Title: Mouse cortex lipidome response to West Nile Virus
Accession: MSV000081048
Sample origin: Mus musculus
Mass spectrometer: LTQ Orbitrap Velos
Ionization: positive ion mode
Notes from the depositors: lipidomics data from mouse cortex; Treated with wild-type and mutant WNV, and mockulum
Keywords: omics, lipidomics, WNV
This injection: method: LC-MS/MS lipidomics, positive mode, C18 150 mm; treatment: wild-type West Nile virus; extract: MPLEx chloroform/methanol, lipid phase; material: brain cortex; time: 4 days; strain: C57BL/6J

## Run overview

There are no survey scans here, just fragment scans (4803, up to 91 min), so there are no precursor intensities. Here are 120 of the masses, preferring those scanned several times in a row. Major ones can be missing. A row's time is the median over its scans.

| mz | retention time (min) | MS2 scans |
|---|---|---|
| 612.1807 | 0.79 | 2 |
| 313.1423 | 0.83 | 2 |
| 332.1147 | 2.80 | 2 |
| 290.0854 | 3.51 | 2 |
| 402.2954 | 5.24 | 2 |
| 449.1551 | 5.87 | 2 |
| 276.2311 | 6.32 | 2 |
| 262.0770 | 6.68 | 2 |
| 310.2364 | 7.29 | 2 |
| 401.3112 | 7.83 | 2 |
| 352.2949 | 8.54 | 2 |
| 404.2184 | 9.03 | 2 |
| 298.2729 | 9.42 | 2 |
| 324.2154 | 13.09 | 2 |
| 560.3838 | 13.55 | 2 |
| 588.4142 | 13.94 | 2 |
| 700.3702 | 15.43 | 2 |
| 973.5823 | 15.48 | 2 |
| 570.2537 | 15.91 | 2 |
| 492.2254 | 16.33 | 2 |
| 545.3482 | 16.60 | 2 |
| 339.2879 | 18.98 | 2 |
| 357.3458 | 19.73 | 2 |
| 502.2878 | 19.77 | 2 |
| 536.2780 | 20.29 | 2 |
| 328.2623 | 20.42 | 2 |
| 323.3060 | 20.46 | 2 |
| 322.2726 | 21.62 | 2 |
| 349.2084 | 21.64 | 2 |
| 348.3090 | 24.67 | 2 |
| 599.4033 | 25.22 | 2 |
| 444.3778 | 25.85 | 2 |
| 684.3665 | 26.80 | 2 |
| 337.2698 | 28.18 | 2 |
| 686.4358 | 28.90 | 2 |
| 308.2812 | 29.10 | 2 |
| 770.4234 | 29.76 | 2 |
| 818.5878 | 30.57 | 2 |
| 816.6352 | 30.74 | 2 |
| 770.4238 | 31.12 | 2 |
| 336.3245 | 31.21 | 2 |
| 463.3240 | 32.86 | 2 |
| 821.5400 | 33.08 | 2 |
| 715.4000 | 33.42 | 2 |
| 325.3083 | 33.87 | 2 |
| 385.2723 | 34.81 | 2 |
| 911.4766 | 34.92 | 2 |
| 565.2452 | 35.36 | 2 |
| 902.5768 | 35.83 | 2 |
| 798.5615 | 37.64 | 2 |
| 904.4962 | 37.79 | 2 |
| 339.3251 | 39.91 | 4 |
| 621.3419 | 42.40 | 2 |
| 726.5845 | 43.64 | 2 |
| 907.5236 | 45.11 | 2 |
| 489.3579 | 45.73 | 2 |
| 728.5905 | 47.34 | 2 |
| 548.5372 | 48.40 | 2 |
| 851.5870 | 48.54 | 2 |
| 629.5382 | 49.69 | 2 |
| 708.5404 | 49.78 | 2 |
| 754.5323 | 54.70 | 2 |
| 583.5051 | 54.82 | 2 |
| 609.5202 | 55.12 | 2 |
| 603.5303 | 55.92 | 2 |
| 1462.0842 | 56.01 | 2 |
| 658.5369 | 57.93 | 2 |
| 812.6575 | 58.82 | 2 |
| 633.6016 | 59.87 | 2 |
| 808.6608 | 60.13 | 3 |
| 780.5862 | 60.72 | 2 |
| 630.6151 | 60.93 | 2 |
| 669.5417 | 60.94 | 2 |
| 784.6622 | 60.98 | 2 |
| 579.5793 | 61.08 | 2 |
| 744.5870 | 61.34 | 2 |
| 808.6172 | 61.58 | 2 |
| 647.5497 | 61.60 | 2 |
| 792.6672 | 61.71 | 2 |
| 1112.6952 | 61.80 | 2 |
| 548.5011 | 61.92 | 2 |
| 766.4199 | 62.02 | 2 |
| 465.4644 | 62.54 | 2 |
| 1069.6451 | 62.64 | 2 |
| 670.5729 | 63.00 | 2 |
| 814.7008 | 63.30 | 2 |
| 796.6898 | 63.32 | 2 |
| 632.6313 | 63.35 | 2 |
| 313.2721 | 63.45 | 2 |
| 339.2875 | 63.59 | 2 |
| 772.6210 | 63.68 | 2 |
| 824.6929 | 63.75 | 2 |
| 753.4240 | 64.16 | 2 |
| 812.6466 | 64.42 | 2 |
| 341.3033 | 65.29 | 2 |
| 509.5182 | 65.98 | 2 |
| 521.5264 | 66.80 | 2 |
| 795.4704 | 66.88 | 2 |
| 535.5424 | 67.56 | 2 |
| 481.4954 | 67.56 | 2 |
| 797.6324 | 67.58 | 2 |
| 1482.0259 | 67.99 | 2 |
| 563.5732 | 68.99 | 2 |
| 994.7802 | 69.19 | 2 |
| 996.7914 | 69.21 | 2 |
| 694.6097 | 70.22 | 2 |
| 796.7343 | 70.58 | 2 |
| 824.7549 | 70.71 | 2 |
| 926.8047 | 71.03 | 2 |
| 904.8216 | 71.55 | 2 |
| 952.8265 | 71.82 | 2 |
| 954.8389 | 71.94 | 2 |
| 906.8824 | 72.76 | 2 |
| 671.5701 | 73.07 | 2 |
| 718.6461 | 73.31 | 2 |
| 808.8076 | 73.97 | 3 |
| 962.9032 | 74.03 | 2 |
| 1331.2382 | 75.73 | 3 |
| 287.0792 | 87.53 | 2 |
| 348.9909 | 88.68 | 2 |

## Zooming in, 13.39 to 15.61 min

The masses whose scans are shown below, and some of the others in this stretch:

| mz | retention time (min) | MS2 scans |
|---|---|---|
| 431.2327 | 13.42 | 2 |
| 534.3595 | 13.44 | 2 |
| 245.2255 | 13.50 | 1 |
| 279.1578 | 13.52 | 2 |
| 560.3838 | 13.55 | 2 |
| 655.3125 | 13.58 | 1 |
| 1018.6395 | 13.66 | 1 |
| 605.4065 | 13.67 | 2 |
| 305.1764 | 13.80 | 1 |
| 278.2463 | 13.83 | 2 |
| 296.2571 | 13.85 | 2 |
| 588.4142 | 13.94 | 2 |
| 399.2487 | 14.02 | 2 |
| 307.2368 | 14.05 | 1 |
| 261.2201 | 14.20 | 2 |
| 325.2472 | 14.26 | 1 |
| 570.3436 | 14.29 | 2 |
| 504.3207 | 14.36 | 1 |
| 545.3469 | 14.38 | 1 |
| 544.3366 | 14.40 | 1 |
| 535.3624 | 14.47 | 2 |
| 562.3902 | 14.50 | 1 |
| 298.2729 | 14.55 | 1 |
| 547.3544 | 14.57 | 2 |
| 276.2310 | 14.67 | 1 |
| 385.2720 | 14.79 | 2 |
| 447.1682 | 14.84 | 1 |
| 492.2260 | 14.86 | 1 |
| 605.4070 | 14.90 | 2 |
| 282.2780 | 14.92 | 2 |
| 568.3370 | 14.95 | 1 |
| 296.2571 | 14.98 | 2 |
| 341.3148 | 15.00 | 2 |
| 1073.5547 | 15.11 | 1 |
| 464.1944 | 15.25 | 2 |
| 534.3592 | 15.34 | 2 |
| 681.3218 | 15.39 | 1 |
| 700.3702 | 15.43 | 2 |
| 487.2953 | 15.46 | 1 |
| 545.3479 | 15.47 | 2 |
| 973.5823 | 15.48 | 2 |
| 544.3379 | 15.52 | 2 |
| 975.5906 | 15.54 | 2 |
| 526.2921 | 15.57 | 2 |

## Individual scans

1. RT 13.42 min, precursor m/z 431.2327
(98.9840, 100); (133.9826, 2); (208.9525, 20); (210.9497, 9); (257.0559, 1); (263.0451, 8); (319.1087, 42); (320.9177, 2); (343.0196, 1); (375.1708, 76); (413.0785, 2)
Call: Neutral losses: C4H8 to 375.1708. Formula candidates: C25H36O4P+ 0.34. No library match.

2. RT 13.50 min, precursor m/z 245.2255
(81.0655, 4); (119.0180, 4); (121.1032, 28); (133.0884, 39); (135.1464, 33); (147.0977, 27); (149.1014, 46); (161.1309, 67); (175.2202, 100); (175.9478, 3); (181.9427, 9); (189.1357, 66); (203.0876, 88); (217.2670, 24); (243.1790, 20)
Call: Composition C18H29+; not identified further. This scan alone may not settle the call. Much of the strong signal is not assigned to this ion.

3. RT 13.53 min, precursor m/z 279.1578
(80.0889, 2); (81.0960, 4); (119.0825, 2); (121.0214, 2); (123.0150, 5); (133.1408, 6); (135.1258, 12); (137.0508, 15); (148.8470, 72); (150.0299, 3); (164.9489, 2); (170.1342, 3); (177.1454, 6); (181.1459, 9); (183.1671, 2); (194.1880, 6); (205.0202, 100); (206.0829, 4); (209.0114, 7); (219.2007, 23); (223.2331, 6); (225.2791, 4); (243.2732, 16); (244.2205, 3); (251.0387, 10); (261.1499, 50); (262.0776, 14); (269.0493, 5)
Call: Composition C16H23O4+; not identified further. This scan alone may not settle the call. Much of the strong signal is not assigned to this ion.

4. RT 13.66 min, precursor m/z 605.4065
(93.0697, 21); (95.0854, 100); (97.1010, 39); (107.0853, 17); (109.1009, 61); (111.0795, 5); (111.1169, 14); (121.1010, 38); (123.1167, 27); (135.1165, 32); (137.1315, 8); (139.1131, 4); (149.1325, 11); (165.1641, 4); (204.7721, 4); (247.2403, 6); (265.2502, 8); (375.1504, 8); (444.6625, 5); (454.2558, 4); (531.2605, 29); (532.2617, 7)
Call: Fragments with one fitting formula: 149.1325 C11H17+, 137.1315 C10H17+, 135.1165 C10H15+, 123.1167 C9H15+, 121.1010 C9H13+, 111.1169 C8H15+, 109.1009 C8H13+, 107.0853 C8H11+, 97.1010 C7H13+, 95.0854 C7H11+, 93.0697 C7H9+. Formula candidates: C32H61O8S+ 0.10. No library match.

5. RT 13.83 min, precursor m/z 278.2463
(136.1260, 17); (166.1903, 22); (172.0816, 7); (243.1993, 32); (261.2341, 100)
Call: Composition C18H32NO+; not identified further. This scan alone may not settle the call. Much of the strong signal is not assigned to this ion.

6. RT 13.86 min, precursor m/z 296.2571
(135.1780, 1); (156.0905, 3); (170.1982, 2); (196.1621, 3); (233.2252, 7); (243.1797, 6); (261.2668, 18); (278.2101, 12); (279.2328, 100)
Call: Composition C18H34NO2+; not identified further. This scan alone may not settle the call.

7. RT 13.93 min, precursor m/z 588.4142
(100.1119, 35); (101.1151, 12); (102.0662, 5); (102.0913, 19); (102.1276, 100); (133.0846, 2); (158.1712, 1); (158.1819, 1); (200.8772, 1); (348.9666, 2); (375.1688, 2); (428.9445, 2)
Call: Fragments with one fitting formula: 102.1276 C6H16N+, 102.0913 C5H12NO+, 100.1119 C6H14N+. Formula candidates: C37H54N3O3+ 0.08. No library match.

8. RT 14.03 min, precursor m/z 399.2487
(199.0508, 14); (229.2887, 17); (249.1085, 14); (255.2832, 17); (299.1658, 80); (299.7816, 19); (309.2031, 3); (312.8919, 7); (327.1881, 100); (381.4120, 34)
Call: Best ion formula, uncertain: C18H40O7P+. Much of the strong signal is not assigned to this ion.

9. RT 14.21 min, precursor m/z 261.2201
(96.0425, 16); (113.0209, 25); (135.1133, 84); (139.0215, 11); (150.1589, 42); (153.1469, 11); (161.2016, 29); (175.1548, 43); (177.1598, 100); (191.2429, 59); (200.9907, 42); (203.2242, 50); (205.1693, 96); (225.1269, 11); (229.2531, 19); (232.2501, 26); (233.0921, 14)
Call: Composition C18H29O+; not identified further. This scan alone may not settle the call. Much of the strong signal is not assigned to this ion.

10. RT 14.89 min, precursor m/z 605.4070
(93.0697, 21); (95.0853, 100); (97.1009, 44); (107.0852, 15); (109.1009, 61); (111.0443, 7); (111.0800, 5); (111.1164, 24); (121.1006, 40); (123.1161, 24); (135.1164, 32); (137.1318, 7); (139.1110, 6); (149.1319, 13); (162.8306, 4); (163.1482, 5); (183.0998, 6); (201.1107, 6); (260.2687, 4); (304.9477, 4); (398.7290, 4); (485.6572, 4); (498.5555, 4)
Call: Fragments with one fitting formula: 149.1319 C11H17+, 137.1318 C10H17+, 135.1164 C10H15+, 123.1161 C9H15+, 121.1006 C9H13+, 111.1164 C8H15+, 111.0443 C6H7O2+, 109.1009 C8H13+, 107.0852 C8H11+, 97.1009 C7H13+, 95.0853 C7H11+, 93.0697 C7H9+. Formula candidates: C32H61O8S+ 0.27. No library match.

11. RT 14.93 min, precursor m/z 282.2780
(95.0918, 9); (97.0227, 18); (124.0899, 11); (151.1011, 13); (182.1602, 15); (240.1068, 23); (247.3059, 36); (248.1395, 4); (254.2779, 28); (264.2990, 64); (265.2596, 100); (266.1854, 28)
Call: Best ion formula, uncertain: C18H36NO+. Much of the strong signal is not assigned to this ion.

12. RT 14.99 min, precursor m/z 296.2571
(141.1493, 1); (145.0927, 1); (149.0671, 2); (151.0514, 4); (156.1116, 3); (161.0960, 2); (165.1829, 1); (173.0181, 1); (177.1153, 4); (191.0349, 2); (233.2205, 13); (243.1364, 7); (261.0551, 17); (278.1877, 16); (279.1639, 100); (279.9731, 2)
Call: Composition C18H34NO2+; not identified further. This scan alone may not settle the call. Much of the strong signal is not assigned to this ion.

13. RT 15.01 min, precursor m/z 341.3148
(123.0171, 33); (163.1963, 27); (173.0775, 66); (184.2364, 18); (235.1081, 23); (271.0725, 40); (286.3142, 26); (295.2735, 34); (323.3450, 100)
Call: Best ion formula, uncertain: C20H41N2O2+.

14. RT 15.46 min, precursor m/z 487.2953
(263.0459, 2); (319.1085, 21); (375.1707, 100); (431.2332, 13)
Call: [M+H]+ of C29H43O4P; best candidate, uncertain: CC(C)(C)c1cc2c(c(C(C)(C)C)c1)OP(=O)(O)Oc1c(cc(C(C)(C)C)cc1C(C)(C)C)C2. (p = 0.54).
Ranked candidates for C29H43O4P [M+H]+:
54% CC(C)(C)c1cc2c(c(C(C)(C)C)c1)OP(=O)(O)Oc1c(cc(C(C)(C)C)cc1C(C)(C)C)C2
4% CC(C)(C)c1ccc2c(C(C)(C)C)c1Cc1c(C(C)(C)C)ccc(c1C(C)(C)C)OP(=O)(O)O2
4% COP1(=O)Oc2c(cc(C(C)(C)C)cc2C(C)(C)C)-c2cc(C(C)(C)C)cc(C(C)(C)C)c2O1
4% CC(C)(C)c1cc2c(c(C(C)(C)C)c1)Cc1c(cc(C(C)(C)C)cc1C(C)(C)C)OP(=O)(O)O2
34% not listed
Peak assignments:
431.2332 C25H36O4P+ (C4H8 lost)
375.1707 C21H28O4P+
319.1085 C17H20O4P+

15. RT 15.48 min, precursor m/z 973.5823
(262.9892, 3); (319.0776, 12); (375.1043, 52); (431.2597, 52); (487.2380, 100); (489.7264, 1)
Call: Elutes with scan 14, and the two masses fit one molecule, C29H43O4P, as [M+H]+ there and [2M+H]+ here. So this ion is probably C58H87O8P2+.

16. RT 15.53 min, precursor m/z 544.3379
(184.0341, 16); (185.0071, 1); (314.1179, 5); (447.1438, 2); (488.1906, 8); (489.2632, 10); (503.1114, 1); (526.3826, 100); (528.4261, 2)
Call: Composition C28H51NO7P+; not identified further. This scan alone may not settle the call. Much of the strong signal is not assigned to this ion.

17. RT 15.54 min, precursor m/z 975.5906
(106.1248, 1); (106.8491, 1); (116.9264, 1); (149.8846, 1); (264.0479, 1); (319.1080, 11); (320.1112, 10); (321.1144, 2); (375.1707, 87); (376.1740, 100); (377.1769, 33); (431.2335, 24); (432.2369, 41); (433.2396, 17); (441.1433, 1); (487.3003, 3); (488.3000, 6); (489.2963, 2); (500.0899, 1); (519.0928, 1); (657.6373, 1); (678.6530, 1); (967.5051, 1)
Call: Best ion formula, uncertain: C58H87O8P2+. What was isolated is the M+2 isotope of that ion. (p = 0.75)

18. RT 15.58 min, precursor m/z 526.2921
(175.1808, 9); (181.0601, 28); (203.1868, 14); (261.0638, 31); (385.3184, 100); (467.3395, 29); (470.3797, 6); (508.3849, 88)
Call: Composition C27H45NO7P+; not identified further. This scan alone may not settle the call.

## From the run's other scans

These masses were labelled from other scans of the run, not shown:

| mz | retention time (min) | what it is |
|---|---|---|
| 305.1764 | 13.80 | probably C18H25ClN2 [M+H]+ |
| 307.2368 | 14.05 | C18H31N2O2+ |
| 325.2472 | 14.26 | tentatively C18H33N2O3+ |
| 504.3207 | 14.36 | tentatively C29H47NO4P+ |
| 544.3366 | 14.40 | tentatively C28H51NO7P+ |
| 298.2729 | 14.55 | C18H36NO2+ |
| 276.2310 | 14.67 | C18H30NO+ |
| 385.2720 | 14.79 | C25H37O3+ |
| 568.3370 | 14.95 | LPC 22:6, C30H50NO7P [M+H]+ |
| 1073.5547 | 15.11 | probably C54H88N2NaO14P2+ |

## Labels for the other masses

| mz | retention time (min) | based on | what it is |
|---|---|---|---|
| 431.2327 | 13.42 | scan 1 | no label |
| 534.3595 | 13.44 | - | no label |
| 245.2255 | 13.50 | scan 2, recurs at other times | probably C18H29+ (the spectrum may be mixed) (perhaps background, or a peak's tail) |
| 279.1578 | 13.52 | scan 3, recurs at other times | probably C16H23O4+ (the spectrum may be mixed) (perhaps background, or a peak's tail) |
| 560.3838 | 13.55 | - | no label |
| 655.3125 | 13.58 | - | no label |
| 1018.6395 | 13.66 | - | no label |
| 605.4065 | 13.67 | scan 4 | no label |
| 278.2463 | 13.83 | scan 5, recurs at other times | probably C18H32NO+ (the spectrum may be mixed) (perhaps background, or a peak's tail) |
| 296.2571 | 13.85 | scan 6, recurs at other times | probably C18H34NO2+ (perhaps background, or a peak's tail) |
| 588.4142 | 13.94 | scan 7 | no label |
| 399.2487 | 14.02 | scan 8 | tentatively C18H40O7P+ (the spectrum may be mixed) |
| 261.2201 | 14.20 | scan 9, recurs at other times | probably C18H29O+ (the spectrum may be mixed) (perhaps background, or a peak's tail) |
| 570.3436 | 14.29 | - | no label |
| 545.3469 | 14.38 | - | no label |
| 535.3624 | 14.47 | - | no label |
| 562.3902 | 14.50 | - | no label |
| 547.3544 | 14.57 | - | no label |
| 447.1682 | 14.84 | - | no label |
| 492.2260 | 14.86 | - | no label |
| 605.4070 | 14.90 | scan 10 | no label |
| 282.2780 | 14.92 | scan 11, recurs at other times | tentatively C18H36NO+ (the spectrum may be mixed) (perhaps background, or a peak's tail) |
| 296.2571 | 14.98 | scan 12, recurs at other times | probably C18H34NO2+ (the spectrum may be mixed) (perhaps background, or a peak's tail) |
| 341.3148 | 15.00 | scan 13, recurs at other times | tentatively C20H41N2O2+ (perhaps background, or a peak's tail) |
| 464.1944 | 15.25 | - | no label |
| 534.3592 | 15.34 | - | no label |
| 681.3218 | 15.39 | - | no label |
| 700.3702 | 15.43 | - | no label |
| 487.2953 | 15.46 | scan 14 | tentatively CC(C)(C)c1cc2c(c(C(C)(C)C)c1)OP(=O)(O)Oc1c(cc(C(C)(C)C)cc1C(C)(C)C)C2, C29H43O4P [M+H]+, usually a lab contaminant |
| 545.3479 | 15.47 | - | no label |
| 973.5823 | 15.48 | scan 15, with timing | probably [2M+H]+ of the molecule that gives 487.2953 (C29H43O4P), usually a lab contaminant |
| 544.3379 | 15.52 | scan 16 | probably C28H51NO7P+ (the spectrum may be mixed) |
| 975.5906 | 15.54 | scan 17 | perhaps an isotope peak of C58H87O8P2+ |
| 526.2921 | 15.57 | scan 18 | probably C27H45NO7P+ |

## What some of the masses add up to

- At 15.46 min, 2 masses probably come from one molecule, tentatively CC(C)(C)c1cc2c(c(C(C)(C)C)c1)OP(=O)(O)Oc1c(cc(C(C)(C)C)cc1C(C)(C)C)C2 (C29H43O4P), usually a lab contaminant: 487.2953 [M+H]+ and 973.5823 [2M+H]+.